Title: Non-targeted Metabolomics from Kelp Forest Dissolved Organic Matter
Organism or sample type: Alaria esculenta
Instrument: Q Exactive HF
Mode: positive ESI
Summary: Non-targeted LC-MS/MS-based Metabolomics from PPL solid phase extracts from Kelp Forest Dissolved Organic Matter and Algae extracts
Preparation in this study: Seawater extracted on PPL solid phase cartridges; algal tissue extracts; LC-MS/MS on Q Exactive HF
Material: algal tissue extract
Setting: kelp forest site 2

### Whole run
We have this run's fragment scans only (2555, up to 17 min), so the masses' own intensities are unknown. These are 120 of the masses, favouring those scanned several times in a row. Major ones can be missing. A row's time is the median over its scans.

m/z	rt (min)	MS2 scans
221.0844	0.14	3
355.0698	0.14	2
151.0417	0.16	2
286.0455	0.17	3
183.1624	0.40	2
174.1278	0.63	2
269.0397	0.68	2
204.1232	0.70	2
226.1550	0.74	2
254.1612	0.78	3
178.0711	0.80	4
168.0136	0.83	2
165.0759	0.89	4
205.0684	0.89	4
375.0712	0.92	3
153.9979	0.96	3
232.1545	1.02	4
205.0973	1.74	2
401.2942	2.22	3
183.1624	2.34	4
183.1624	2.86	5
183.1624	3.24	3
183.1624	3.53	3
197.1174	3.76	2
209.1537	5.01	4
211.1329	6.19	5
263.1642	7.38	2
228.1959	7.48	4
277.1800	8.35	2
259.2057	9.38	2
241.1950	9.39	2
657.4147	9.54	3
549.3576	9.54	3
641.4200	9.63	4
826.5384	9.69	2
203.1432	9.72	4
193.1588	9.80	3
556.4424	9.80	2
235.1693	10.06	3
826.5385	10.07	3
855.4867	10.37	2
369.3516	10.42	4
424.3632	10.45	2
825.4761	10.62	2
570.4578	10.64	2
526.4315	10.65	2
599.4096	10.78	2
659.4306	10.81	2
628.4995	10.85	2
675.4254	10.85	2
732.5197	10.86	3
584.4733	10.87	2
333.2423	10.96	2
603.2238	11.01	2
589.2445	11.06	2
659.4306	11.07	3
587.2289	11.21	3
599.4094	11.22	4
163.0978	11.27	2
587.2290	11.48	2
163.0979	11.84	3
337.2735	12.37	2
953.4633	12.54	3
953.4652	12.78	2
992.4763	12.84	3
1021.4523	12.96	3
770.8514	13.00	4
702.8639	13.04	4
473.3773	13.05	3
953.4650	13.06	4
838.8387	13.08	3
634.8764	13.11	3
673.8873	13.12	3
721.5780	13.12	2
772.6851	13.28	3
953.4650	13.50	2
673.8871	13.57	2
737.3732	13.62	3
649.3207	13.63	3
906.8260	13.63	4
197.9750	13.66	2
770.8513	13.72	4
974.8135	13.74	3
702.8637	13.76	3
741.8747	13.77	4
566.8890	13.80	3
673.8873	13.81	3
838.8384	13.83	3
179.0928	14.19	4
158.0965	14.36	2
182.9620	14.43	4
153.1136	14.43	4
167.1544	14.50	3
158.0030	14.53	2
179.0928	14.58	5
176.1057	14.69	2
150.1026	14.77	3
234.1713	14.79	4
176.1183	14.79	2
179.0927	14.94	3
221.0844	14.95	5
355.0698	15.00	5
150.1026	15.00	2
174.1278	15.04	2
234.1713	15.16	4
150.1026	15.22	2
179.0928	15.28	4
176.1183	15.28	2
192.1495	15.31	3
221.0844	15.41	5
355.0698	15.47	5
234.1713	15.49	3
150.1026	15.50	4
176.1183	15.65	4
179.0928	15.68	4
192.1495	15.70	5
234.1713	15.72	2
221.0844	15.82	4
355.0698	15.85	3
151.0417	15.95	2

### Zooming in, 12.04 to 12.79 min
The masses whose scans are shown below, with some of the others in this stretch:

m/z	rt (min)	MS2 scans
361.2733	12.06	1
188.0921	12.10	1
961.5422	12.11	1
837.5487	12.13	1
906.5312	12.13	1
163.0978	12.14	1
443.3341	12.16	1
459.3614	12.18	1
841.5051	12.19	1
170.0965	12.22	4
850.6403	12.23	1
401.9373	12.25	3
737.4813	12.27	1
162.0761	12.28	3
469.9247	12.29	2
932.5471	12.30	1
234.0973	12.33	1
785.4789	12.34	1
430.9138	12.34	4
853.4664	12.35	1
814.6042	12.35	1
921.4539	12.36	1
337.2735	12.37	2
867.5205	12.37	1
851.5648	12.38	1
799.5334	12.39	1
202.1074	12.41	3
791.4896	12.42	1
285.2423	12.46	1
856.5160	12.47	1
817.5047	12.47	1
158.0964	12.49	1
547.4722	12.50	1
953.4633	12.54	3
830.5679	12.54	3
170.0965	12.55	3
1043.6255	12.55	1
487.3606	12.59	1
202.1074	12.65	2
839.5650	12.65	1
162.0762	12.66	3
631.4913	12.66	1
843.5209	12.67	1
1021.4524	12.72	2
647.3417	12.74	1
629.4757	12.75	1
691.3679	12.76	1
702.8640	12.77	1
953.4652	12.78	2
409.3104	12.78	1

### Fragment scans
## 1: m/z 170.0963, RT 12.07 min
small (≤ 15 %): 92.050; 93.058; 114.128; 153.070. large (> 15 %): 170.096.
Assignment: The ion is C12H12N+.
Peaks:
92.050 C6H6N+ loss of C6H6
93.058 C6H7N+•
153.070 C12H9+ loss of NH3
170.096 precursor

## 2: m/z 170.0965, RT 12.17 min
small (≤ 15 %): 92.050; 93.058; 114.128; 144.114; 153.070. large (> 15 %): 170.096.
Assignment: The ion is C12H12N+. Class: Benzene and substituted derivatives.
Peaks:
92.050 C6H6N+ loss of C6H6
93.058 C6H7N+•
153.070 C12H9+ loss of NH3
170.096 precursor

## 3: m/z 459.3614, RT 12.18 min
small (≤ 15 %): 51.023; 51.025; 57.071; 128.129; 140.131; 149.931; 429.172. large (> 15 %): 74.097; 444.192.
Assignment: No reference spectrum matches. No formula scored well. Low-mass fragments fit 74.097 C4H12N+, 51.023 C4H3+.

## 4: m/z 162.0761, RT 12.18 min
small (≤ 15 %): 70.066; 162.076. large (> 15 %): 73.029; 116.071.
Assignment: The ion is C6H12NO4+.
Peaks:
70.066 C4H8N+ loss of C2H4O4
73.029 C3H5O2+ loss of C3H7NO2
116.071 C5H10NO2+ loss of CH2O2
162.076 precursor

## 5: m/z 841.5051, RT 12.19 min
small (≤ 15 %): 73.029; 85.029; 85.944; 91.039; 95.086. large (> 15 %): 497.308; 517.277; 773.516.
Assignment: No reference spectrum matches. No formula scored well. Low-mass fragments fit 91.039 C3H7O3+, 85.029 C4H5O2+, 73.029 C3H5O2+.

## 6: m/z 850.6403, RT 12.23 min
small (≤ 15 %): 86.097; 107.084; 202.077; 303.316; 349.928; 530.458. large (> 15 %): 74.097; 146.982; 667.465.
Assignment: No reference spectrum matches. No formula scored well. Low-mass fragments fit 86.097 C5H12N+, 74.097 C4H12N+.

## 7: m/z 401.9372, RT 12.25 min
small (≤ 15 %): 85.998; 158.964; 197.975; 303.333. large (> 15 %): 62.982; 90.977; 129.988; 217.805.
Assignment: Likely inorganic or metal-containing ion.

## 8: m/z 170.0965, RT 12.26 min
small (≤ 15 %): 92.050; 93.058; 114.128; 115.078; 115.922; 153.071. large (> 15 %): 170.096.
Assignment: The ion is C12H12N+.
Peaks:
92.050 C6H6N+ loss of C6H6
93.058 C6H7N+•
153.071 C12H9+ loss of NH3
170.096 precursor

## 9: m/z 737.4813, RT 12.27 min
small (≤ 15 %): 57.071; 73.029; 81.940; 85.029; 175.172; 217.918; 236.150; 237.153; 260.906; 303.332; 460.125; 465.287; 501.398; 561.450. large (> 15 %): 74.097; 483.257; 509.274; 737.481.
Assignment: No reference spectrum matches. No formula scored well. Mass differences fit C6H8O6 to 561.450. Low-mass fragments fit 85.029 C4H5O2+, 74.097 C4H12N+, 73.029 C3H5O2+.

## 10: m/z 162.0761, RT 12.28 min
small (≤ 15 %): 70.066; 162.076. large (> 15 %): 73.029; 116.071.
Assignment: The ion is C6H12NO4+.
Peaks:
70.066 C4H8N+ loss of C2H4O4
73.029 C3H5O2+ loss of C3H7NO2
116.071 C5H10NO2+ loss of CH2O2
162.076 precursor

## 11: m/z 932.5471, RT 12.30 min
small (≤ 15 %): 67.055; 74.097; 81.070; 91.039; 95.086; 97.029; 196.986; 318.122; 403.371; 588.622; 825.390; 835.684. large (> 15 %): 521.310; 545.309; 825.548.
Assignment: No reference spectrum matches. No formula scored well. Low-mass fragments fit 97.029 C5H5O2+, 95.086 C7H11+, 81.070 C6H9+, 74.097 C4H12N+.

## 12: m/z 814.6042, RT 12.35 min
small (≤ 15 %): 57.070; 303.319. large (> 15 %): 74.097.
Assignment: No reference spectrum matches. No formula scored well. Low-mass fragments fit 74.097 C4H12N+, 57.070 C4H9+.

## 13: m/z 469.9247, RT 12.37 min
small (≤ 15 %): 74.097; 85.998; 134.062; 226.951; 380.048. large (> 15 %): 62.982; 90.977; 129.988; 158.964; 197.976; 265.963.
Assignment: Likely inorganic or metal-containing ion.

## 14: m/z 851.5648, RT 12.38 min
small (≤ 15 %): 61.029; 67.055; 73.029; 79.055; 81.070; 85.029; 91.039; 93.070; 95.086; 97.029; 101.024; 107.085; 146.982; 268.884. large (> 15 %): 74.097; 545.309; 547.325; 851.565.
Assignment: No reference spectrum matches. No formula scored well. Low-mass fragments fit 107.085 C8H11+, 101.024 C4H5O3+, 97.029 C5H5O2+, 95.086 C7H11+, 93.070 C7H9+, 91.039 C3H7O3+, 85.029 C4H5O2+, 81.070 C6H9+, 74.097 C4H12N+, 73.029 C3H5O2+, 67.055 C5H7+.

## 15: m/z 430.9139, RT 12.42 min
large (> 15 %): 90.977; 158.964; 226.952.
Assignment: Likely salt cluster ion.

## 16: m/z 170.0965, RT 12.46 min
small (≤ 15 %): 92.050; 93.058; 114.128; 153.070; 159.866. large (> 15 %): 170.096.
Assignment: The ion is C12H12N+.
Peaks:
92.050 C6H6N+ loss of C6H6
93.058 C6H7N+•
153.070 C12H9+ loss of NH3
170.096 precursor

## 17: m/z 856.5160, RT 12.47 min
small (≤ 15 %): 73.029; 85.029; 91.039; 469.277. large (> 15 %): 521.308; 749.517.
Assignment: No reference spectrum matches. No formula scored well. Low-mass fragments fit 91.039 C3H7O3+, 85.029 C4H5O2+.

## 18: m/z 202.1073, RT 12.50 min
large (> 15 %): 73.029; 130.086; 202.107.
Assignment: The ion is C9H16NO4+.
Peaks:
73.029 C3H5O2+ loss of C6H11NO2
130.086 C6H12NO2+ loss of C3H4O2
202.107 precursor

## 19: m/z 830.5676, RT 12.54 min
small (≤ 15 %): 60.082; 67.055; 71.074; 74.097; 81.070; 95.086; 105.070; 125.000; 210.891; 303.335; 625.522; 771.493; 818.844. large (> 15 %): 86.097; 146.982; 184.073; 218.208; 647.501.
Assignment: The ion is C46H82NNaO8P+.
Peaks:
60.082 C3H10N+
67.055 C5H7+
74.097 C4H12N+
81.070 C6H9+
86.097 C5H12N+
95.086 C7H11+
105.070 C8H9+
146.982 C2H5NaO4P+
625.522 C41H69O4+
647.501 C34H73NaO7P+ loss of C12H9NO

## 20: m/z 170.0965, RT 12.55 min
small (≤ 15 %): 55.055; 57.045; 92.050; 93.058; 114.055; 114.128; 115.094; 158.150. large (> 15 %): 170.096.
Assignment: The ion is C12H12N+.
Peaks:
55.055 C4H7+ loss of C8H5N
92.050 C6H6N+ loss of C6H6
93.058 C6H7N+•
170.096 precursor

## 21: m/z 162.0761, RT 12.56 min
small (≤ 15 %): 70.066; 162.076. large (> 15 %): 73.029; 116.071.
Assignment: The ion is C6H12NO4+.
Peaks:
70.066 C4H8N+ loss of C2H4O4
73.029 C3H5O2+ loss of C3H7NO2
116.071 C5H10NO2+ loss of CH2O2
162.076 precursor

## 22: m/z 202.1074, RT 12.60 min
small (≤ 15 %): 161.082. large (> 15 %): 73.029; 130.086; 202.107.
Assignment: The ion is C9H16NO4+. Class: Carboxylic acids and derivatives.
Peaks:
73.029 C3H5O2+ loss of C6H11NO2
130.086 C6H12NO2+ loss of C3H4O2
161.082 C7H13O4+ loss of C2H3N
202.107 precursor

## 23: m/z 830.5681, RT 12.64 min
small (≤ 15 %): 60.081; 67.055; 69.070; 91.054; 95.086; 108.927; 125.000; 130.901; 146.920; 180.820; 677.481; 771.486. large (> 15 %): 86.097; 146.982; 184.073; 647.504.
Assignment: The ion is C46H82NNaO8P+. Class: Glycerophospholipids.
Peaks:
60.081 C3H10N+
67.055 C5H7+
69.070 C5H9+
86.097 C5H12N+
91.054 C7H7+
95.086 C7H11+
146.982 C2H5NaO4P+

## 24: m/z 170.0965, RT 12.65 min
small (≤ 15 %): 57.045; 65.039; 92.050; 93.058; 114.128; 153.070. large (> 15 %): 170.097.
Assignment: The ion is C12H12N+.
Peaks:
65.039 C5H5+ loss of C7H7N
92.050 C6H6N+ loss of C6H6
93.058 C6H7N+•
153.070 C12H9+ loss of NH3
170.097 precursor

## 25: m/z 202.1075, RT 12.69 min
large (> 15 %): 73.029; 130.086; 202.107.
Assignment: The ion is C9H16NO4+.
Peaks:
73.029 C3H5O2+ loss of C6H11NO2
130.086 C6H12NO2+ loss of C3H4O2
202.107 precursor

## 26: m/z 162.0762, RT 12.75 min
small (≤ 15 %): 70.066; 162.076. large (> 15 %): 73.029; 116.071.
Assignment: The ion is C6H12NO4+.
Peaks:
70.066 C4H8N+ loss of C2H4O4
73.029 C3H5O2+ loss of C3H7NO2
116.071 C5H10NO2+ loss of CH2O2
162.076 precursor

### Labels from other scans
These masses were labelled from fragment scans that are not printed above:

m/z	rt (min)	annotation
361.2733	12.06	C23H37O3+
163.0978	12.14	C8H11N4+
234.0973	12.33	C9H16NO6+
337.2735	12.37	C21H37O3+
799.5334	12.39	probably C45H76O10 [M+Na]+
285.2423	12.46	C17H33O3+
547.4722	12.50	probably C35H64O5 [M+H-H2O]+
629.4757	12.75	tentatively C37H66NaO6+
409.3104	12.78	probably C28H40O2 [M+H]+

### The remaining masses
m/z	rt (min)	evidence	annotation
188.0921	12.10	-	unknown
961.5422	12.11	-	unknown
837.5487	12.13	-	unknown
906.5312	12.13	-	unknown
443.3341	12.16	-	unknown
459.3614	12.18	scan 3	unknown
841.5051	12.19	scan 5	unknown
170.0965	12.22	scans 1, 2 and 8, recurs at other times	C12H12N+ (perhaps background, or a peak's tail)
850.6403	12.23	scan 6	unknown
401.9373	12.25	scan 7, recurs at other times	probably an inorganic or metal-containing ion (perhaps background, or a peak's tail)
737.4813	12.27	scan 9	unknown
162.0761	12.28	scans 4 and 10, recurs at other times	C6H12NO4+ (perhaps background, or a peak's tail)
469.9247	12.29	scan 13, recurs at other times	probably an inorganic or metal-containing ion (perhaps background, or a peak's tail)
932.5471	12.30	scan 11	unknown
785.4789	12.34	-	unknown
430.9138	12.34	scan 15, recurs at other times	probably a salt cluster ion (perhaps background, or a peak's tail)
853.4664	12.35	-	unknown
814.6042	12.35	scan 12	unknown
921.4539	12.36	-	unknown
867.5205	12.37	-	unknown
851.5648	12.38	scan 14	unknown
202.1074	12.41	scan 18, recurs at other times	C9H16NO4+ (perhaps background, or a peak's tail)
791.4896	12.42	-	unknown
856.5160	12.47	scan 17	unknown
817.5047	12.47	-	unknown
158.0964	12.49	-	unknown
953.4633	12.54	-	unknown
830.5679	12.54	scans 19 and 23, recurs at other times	C46H82NNaO8P+ (perhaps background, or a peak's tail)
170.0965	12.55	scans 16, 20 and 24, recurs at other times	C12H12N+ (perhaps background, or a peak's tail)
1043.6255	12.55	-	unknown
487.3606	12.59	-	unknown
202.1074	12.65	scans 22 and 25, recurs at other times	C9H16NO4+ (perhaps background, or a peak's tail)
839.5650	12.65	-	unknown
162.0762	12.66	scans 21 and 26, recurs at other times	C6H12NO4+ (perhaps background, or a peak's tail)
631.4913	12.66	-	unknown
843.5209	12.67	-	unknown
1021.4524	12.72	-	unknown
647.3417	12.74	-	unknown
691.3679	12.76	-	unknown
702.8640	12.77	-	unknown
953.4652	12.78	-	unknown